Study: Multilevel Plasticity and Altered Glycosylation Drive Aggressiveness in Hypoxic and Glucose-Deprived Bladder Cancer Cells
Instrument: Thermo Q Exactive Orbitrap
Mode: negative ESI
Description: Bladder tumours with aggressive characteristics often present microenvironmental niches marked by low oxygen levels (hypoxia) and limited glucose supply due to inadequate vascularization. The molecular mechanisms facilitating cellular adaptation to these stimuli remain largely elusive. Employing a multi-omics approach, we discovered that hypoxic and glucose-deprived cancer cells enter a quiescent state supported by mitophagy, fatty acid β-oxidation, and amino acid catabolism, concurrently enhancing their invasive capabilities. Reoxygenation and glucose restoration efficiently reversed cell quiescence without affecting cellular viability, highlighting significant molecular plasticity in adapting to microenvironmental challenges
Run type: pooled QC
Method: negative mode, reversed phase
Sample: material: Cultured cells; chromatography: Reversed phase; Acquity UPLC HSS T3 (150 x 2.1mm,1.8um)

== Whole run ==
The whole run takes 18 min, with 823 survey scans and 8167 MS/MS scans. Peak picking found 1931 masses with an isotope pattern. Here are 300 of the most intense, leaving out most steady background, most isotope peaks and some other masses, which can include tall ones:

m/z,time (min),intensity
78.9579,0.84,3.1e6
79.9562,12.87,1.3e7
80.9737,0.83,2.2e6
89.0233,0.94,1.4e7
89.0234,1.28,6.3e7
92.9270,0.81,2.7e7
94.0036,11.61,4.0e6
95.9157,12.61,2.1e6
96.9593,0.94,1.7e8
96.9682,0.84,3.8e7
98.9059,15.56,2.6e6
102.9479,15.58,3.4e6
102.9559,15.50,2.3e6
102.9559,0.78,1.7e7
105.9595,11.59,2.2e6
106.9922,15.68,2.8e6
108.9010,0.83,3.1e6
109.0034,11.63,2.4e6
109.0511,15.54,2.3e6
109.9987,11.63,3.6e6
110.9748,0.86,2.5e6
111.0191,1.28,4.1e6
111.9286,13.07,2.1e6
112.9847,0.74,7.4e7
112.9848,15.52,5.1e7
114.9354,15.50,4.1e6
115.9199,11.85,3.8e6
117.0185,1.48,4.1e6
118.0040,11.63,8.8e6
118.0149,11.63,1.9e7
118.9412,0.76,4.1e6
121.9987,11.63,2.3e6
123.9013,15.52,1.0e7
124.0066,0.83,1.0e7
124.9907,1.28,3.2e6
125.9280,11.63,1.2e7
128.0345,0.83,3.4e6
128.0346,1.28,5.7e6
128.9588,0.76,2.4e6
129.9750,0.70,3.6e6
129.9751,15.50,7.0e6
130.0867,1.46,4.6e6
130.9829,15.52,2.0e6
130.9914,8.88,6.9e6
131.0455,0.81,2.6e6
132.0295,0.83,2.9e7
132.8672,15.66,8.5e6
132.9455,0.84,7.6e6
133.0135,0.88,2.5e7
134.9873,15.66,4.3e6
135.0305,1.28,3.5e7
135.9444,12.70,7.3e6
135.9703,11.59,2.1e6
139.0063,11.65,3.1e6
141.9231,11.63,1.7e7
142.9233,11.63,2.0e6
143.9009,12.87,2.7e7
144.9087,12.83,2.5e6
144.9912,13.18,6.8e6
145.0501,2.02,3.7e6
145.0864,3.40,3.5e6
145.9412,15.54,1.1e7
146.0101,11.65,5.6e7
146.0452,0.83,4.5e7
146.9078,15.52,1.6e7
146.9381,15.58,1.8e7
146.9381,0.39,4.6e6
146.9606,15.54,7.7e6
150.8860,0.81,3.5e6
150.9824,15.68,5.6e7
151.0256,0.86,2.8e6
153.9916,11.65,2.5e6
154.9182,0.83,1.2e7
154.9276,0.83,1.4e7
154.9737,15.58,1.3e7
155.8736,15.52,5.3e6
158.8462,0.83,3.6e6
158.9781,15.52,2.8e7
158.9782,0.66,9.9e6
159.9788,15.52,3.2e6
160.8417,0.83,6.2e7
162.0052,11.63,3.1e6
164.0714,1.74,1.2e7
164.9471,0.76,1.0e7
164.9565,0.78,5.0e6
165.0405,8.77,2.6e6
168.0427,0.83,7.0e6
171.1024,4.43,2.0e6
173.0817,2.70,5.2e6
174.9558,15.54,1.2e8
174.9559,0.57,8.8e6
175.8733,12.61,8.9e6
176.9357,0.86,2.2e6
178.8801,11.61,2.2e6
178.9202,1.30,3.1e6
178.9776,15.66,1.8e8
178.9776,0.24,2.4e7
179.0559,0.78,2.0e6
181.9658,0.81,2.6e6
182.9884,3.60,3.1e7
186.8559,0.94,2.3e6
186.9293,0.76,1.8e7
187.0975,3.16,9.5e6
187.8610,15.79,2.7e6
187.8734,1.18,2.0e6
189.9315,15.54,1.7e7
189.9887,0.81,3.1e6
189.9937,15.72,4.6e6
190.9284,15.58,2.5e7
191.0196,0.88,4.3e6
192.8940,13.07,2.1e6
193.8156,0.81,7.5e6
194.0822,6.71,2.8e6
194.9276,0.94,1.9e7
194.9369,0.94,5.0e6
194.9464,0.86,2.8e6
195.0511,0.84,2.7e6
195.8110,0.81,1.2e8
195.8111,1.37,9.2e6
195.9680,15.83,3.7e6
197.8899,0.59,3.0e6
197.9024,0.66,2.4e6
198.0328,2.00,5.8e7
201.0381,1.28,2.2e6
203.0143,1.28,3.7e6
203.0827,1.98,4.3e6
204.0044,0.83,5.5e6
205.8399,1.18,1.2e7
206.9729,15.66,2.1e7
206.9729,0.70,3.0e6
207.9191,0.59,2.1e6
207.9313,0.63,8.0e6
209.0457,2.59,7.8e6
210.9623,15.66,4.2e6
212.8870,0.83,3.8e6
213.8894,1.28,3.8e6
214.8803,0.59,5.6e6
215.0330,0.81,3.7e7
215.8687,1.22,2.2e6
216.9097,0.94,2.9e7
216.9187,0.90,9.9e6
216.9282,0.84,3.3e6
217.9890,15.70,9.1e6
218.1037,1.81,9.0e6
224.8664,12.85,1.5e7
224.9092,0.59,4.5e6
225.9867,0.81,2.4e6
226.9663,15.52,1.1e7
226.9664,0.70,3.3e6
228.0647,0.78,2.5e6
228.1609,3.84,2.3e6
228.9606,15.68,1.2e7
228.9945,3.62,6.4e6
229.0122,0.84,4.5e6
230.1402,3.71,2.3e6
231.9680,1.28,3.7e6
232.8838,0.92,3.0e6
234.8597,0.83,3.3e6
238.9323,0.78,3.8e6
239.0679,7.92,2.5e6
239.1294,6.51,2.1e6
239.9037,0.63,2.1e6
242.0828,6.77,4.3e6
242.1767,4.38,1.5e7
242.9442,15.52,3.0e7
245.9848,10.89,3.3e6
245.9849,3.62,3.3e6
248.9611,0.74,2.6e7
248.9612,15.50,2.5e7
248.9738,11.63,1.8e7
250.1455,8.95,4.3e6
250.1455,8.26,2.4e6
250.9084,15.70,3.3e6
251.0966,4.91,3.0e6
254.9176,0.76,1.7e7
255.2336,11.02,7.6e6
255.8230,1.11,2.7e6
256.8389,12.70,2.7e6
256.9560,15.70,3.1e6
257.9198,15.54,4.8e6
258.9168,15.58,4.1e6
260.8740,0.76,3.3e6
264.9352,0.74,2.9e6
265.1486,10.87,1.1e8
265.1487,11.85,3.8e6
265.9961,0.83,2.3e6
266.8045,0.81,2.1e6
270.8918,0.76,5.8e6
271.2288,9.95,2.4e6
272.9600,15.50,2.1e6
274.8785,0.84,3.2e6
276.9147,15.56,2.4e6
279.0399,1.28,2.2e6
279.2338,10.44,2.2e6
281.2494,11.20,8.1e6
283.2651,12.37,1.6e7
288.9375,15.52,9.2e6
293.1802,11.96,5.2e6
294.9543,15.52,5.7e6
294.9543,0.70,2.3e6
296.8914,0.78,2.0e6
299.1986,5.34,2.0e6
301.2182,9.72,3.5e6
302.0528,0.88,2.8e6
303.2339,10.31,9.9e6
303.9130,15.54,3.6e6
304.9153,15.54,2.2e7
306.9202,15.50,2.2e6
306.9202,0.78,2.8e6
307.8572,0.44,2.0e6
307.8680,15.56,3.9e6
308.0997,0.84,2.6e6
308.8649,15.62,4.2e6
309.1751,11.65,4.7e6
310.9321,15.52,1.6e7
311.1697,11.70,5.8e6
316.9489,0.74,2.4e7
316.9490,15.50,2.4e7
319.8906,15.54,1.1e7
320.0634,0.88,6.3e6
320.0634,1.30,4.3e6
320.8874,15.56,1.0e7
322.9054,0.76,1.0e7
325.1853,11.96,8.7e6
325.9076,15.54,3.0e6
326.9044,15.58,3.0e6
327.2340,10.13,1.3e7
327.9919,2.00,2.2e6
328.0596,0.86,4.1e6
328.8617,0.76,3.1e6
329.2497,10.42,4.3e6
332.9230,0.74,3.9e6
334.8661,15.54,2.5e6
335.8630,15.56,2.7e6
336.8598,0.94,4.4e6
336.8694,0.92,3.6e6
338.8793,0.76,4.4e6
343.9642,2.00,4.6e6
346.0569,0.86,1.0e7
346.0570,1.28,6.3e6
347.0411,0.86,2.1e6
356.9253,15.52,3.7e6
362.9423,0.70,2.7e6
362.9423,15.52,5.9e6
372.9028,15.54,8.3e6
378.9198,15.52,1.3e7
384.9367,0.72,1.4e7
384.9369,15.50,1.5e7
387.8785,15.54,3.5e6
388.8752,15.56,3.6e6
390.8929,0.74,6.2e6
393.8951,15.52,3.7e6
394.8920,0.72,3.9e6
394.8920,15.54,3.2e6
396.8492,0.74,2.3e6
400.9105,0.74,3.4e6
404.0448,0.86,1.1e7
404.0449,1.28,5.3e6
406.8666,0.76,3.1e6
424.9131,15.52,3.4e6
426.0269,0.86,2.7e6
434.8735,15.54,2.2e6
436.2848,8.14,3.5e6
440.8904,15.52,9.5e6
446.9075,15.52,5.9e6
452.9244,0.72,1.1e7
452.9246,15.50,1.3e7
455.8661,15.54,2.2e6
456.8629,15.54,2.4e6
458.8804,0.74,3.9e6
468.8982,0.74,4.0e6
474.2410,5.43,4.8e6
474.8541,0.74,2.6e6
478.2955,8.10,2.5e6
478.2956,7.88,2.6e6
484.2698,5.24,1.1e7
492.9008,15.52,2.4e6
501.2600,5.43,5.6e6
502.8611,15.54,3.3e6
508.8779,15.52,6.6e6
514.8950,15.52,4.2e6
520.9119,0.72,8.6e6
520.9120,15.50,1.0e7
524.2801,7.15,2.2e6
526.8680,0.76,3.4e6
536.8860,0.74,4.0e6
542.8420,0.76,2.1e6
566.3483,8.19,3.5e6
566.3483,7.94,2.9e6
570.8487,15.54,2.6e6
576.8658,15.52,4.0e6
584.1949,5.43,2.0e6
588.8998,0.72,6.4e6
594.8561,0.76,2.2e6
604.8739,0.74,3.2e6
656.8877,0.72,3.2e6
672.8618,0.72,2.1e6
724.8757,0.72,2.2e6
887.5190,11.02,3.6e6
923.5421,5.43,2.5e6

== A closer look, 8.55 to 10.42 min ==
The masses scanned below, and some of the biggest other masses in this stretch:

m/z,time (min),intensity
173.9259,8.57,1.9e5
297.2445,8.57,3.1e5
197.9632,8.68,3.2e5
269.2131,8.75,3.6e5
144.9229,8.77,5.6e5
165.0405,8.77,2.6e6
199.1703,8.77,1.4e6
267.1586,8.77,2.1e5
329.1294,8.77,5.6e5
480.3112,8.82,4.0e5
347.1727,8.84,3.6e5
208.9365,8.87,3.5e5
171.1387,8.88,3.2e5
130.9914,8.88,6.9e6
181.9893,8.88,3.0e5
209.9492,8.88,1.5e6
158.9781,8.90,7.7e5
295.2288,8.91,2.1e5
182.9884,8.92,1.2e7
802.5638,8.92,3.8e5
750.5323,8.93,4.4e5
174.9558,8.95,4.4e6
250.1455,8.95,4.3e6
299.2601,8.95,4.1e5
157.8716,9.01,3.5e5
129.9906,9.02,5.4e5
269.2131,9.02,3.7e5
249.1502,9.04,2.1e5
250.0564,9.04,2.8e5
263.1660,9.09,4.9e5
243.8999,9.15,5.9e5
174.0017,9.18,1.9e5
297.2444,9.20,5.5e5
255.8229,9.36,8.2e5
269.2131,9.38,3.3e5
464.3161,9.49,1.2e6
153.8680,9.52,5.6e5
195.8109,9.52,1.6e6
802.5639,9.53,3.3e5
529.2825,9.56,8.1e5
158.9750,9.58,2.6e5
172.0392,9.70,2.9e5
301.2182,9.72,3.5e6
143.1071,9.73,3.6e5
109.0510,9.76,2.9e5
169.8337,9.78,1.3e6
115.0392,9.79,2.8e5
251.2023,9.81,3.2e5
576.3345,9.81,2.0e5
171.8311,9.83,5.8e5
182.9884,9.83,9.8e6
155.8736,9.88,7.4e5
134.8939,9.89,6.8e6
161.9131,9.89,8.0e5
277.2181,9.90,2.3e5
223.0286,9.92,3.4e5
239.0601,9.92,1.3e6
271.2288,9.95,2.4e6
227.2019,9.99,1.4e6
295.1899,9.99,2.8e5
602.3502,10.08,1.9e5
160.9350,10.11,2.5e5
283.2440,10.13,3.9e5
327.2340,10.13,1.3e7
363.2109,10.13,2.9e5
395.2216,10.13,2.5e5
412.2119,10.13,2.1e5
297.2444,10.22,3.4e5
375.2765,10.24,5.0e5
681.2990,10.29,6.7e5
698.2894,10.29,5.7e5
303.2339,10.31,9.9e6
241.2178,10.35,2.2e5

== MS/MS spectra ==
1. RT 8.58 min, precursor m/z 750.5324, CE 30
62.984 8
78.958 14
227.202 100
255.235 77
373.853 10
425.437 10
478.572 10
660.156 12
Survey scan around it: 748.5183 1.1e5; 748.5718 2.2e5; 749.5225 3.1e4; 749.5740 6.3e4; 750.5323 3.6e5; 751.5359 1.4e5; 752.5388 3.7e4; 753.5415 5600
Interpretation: The ion is C39H77NO10P-. A better scan would help confirm this.

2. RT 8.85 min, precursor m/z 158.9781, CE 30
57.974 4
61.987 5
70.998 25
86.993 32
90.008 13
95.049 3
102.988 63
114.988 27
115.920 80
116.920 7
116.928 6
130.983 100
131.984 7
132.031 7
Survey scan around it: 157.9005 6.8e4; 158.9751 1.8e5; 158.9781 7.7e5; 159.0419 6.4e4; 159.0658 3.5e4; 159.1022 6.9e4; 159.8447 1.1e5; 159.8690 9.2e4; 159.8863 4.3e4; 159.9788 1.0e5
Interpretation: Likely inorganic or metal-containing ion. Estimated probability 0.80.

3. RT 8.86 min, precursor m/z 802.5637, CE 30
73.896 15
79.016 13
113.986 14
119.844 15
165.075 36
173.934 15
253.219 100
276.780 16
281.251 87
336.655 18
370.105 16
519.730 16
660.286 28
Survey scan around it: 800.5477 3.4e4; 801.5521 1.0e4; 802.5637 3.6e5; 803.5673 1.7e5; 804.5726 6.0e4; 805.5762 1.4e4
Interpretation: The ion is C43H81NO10P-. A better scan would help confirm this.

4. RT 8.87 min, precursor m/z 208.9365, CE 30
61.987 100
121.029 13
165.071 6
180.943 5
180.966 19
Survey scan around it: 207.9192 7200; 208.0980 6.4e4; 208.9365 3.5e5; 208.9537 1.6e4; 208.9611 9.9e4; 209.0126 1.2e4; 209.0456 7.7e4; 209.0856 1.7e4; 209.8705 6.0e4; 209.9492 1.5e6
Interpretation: Likely inorganic or metal-containing ion. Estimated probability 0.80.

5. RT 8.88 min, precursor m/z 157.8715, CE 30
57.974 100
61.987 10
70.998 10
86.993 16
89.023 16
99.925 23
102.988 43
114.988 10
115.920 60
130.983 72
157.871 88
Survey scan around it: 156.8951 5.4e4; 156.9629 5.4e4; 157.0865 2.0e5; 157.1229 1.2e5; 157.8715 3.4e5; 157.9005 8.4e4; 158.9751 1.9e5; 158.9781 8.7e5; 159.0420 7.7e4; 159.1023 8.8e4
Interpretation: Likely inorganic or metal-containing ion. Estimated probability 0.80. The spectrum may be mixed.

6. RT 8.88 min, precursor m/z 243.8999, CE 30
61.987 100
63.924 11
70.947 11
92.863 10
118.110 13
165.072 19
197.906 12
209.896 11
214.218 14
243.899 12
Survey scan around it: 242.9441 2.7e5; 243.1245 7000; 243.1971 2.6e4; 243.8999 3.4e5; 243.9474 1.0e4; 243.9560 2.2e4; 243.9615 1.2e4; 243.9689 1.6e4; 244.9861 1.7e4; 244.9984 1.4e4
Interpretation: Likely inorganic or metal-containing ion. Estimated probability 0.65.

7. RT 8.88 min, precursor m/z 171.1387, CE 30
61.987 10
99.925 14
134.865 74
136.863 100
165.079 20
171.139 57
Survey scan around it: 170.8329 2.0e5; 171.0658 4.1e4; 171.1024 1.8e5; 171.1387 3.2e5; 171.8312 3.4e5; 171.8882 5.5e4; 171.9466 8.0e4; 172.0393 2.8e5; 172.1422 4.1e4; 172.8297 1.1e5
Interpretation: Likely inorganic or metal-containing ion. Estimated probability 0.80. The spectrum may be mixed.

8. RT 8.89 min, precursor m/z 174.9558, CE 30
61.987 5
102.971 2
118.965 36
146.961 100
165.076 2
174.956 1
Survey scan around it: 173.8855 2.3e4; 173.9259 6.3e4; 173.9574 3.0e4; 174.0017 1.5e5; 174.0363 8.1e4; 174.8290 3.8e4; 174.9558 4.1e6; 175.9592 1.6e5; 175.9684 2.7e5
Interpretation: Likely inorganic or metal-containing ion. Estimated probability 0.80.

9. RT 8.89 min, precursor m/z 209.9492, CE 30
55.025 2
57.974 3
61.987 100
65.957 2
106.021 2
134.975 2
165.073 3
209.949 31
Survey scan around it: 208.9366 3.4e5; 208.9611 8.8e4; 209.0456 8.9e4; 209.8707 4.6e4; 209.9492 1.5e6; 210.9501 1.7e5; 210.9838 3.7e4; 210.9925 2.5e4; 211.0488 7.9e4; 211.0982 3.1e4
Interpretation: Likely inorganic or metal-containing ion. Estimated probability 0.80.

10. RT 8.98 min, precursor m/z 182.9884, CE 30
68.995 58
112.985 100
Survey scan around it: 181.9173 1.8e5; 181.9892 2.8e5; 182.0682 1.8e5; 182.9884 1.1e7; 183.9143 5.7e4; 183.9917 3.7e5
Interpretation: The ion is C3HF6O2-. Estimated probability 0.99. Likely class: Organooxygen compounds.
Peaks:
  68.995 = CF3-
  112.985 = C2F3O2- (loss of CHF3)

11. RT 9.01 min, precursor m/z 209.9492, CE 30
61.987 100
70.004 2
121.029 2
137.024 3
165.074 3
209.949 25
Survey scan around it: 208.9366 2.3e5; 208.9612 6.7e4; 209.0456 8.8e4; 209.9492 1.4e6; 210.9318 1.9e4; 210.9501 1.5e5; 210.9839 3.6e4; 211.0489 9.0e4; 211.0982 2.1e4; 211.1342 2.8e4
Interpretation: Likely inorganic or metal-containing ion. A better scan would help confirm this. Estimated probability 0.78.

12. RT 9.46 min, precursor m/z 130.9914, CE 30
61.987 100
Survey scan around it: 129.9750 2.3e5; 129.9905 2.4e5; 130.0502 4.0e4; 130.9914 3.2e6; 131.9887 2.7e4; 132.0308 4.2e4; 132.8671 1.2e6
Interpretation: Likely inorganic or metal-containing ion. A better scan would help confirm this. Estimated probability 0.75.

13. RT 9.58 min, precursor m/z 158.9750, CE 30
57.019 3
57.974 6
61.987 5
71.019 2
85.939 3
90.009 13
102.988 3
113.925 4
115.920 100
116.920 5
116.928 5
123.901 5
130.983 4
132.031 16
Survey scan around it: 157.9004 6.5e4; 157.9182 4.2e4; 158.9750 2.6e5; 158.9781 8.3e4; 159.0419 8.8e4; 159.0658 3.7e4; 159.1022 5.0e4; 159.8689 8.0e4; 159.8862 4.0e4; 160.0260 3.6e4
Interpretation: Likely inorganic or metal-containing ion. Estimated probability 0.80. The spectrum may be mixed.

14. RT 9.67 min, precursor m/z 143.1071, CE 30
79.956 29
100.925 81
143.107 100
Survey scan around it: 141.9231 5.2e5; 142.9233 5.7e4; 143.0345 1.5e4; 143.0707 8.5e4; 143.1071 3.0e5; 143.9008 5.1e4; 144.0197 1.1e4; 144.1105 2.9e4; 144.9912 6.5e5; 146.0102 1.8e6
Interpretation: Likely inorganic or metal-containing ion. A better scan would help confirm this. Estimated probability 0.78.

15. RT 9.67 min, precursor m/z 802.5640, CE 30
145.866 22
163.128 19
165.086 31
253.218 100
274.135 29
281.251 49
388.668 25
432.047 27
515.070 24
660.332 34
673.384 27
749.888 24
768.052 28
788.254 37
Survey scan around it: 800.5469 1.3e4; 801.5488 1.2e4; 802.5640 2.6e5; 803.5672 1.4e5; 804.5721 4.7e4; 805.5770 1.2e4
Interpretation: Ion formula probably C43H81NO10P-. A better scan would help confirm this. Much of the strong signal is not assigned to this ion.

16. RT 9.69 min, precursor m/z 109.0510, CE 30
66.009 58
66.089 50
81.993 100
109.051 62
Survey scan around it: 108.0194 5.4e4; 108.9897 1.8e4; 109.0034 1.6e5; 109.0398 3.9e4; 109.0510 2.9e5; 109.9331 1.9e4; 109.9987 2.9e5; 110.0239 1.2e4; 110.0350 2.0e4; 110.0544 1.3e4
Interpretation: Ion formula probably C3H9O4-. A better scan would help confirm this. Much of the strong signal is not assigned to this ion.

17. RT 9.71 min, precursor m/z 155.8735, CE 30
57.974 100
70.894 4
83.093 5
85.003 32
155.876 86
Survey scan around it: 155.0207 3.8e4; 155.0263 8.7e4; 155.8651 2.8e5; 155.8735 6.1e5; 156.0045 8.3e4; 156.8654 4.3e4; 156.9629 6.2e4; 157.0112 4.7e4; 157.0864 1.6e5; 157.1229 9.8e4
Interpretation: Likely inorganic or metal-containing ion. Estimated probability 0.65.

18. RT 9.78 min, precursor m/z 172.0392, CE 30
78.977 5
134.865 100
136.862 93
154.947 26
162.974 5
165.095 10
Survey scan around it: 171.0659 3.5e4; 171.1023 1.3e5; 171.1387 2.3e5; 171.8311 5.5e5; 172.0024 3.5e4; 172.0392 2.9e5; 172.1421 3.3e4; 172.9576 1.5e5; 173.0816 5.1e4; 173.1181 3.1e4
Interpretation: Likely inorganic or metal-containing ion. Estimated probability 0.80. The spectrum may be mixed.

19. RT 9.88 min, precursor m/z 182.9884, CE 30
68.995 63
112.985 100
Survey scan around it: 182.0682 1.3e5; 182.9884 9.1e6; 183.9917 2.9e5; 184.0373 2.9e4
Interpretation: The ion is C3HF6O2-. Estimated probability 0.99. Likely class: Organooxygen compounds.
Peaks:
  68.995 = CF3-
  112.985 = C2F3O2- (loss of CHF3)

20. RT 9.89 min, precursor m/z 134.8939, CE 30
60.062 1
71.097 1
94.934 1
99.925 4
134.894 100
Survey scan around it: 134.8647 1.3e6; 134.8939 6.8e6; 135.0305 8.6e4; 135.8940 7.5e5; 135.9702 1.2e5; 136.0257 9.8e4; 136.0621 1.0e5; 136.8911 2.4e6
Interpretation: Likely inorganic or metal-containing ion. Estimated probability 0.65.

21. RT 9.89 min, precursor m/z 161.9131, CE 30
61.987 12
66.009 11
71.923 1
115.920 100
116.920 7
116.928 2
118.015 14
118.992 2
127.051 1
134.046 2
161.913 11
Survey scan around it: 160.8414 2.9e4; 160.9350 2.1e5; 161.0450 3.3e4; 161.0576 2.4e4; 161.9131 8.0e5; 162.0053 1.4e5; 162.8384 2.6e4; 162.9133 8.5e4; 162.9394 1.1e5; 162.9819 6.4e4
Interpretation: Likely inorganic or metal-containing ion. Estimated probability 0.80.

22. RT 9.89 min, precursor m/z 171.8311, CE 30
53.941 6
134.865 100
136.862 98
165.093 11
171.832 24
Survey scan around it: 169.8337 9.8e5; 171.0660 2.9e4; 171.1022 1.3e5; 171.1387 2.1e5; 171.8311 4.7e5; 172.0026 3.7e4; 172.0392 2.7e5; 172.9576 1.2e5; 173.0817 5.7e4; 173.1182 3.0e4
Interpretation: Likely inorganic or metal-containing ion. Estimated probability 0.65. The spectrum may be mixed.

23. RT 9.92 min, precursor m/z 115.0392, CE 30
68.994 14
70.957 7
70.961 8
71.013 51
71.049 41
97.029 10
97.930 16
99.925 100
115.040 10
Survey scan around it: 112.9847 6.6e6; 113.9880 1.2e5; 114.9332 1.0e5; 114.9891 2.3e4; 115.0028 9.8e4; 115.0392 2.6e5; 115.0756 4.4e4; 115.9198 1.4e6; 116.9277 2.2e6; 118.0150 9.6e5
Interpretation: Losses from the precursor: CO2 to 71.049. The spectrum may be mixed.

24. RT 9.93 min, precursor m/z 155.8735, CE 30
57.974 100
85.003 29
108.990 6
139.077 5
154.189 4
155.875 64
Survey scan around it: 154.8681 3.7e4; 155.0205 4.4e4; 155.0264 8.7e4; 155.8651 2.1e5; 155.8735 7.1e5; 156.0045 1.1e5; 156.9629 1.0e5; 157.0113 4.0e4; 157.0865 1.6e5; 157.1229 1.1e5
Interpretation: Likely inorganic or metal-containing ion. A better scan would help confirm this. Estimated probability 0.78.

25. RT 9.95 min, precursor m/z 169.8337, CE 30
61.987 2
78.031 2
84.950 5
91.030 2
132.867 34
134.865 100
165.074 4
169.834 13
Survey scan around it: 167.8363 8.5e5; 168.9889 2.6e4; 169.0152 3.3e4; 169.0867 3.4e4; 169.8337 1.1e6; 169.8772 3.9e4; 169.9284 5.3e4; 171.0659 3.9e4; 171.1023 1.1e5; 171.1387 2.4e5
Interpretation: Likely inorganic or metal-containing ion. Estimated probability 0.80.

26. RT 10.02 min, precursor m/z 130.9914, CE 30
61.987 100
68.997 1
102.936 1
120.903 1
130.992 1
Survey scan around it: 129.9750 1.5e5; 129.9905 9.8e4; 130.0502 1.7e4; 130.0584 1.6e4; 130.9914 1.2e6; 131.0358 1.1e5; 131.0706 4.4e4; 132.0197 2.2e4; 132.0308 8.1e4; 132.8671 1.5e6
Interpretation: Likely inorganic or metal-containing ion. Estimated probability 0.65.

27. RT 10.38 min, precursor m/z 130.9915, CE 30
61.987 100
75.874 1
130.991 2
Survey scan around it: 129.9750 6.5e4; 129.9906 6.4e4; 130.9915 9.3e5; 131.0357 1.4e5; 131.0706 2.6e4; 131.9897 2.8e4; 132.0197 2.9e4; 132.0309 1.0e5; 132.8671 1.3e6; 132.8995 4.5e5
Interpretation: Likely inorganic or metal-containing ion. A better scan would help confirm this. Estimated probability 0.73.

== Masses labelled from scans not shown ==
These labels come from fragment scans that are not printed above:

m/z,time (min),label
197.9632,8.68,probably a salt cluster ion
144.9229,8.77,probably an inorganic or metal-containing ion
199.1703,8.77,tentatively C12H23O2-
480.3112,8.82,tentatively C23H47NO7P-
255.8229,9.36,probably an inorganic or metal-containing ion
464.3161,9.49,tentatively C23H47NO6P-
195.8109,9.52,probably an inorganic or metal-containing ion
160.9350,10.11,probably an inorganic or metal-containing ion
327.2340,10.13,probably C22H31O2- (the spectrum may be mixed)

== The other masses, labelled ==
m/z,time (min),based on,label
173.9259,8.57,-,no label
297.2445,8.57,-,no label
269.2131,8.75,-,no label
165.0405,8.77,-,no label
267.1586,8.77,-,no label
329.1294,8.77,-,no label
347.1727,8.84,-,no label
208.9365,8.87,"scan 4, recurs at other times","probably an inorganic or metal-containing ion (perhaps background, or a peak's tail)"
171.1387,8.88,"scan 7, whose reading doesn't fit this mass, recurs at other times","no label (perhaps background, or a peak's tail)"
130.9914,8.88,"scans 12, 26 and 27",probably an inorganic or metal-containing ion
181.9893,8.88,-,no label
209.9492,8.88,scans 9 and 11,probably an inorganic or metal-containing ion
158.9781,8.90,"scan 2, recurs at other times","probably an inorganic or metal-containing ion (perhaps background, or a peak's tail)"
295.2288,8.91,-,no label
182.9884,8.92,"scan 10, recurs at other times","C3HF6O2- (perhaps background, or a peak's tail)"
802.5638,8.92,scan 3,probably C43H81NO10P-
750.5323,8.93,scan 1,probably C39H77NO10P-
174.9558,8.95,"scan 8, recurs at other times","probably an inorganic or metal-containing ion (perhaps background, or a peak's tail)"
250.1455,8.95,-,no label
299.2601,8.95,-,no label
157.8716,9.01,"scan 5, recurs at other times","probably an inorganic or metal-containing ion (perhaps background, or a peak's tail)"
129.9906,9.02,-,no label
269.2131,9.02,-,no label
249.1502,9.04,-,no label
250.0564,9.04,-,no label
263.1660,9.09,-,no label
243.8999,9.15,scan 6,probably an inorganic or metal-containing ion
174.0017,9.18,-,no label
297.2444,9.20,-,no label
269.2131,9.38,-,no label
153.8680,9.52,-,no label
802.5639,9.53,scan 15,tentatively C43H81NO10P- (the spectrum may be mixed)
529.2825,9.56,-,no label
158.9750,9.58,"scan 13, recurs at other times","probably an inorganic or metal-containing ion (perhaps background, or a peak's tail)"
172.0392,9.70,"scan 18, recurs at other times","probably an inorganic or metal-containing ion (perhaps background, or a peak's tail)"
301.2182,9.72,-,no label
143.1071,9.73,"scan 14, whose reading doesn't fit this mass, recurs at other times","no label (perhaps background, or a peak's tail)"
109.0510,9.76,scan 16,tentatively C3H9O4- (the spectrum may be mixed)
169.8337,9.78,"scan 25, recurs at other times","probably an inorganic or metal-containing ion (perhaps background, or a peak's tail)"
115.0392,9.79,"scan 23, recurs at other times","no label (perhaps background, or a peak's tail)"
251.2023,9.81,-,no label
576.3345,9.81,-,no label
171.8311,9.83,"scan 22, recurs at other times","probably an inorganic or metal-containing ion (perhaps background, or a peak's tail)"
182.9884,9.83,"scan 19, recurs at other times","C3HF6O2- (perhaps background, or a peak's tail)"
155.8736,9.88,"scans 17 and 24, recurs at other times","probably an inorganic or metal-containing ion (perhaps background, or a peak's tail)"
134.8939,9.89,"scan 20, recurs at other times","probably an inorganic or metal-containing ion (perhaps background, or a peak's tail)"
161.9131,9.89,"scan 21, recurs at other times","probably an inorganic or metal-containing ion (perhaps background, or a peak's tail)"
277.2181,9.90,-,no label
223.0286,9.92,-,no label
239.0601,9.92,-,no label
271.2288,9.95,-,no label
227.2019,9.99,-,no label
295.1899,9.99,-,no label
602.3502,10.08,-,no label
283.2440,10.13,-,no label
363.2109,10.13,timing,probably [M+Cl]- of the molecule that gives 327.2340 (C22H32O2)
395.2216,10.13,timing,probably [M-H+HCOONa]- of the molecule that gives 327.2340 (C22H32O2)
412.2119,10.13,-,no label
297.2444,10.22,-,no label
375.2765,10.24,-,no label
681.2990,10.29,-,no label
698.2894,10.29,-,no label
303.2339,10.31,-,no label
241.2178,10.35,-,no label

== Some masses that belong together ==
- At 10.13 min, 3 masses probably come from one molecule, C22H32O2: 327.2340 [M-H]-, 363.2109 [M+Cl]- and 395.2216 [M-H+HCOONa]-.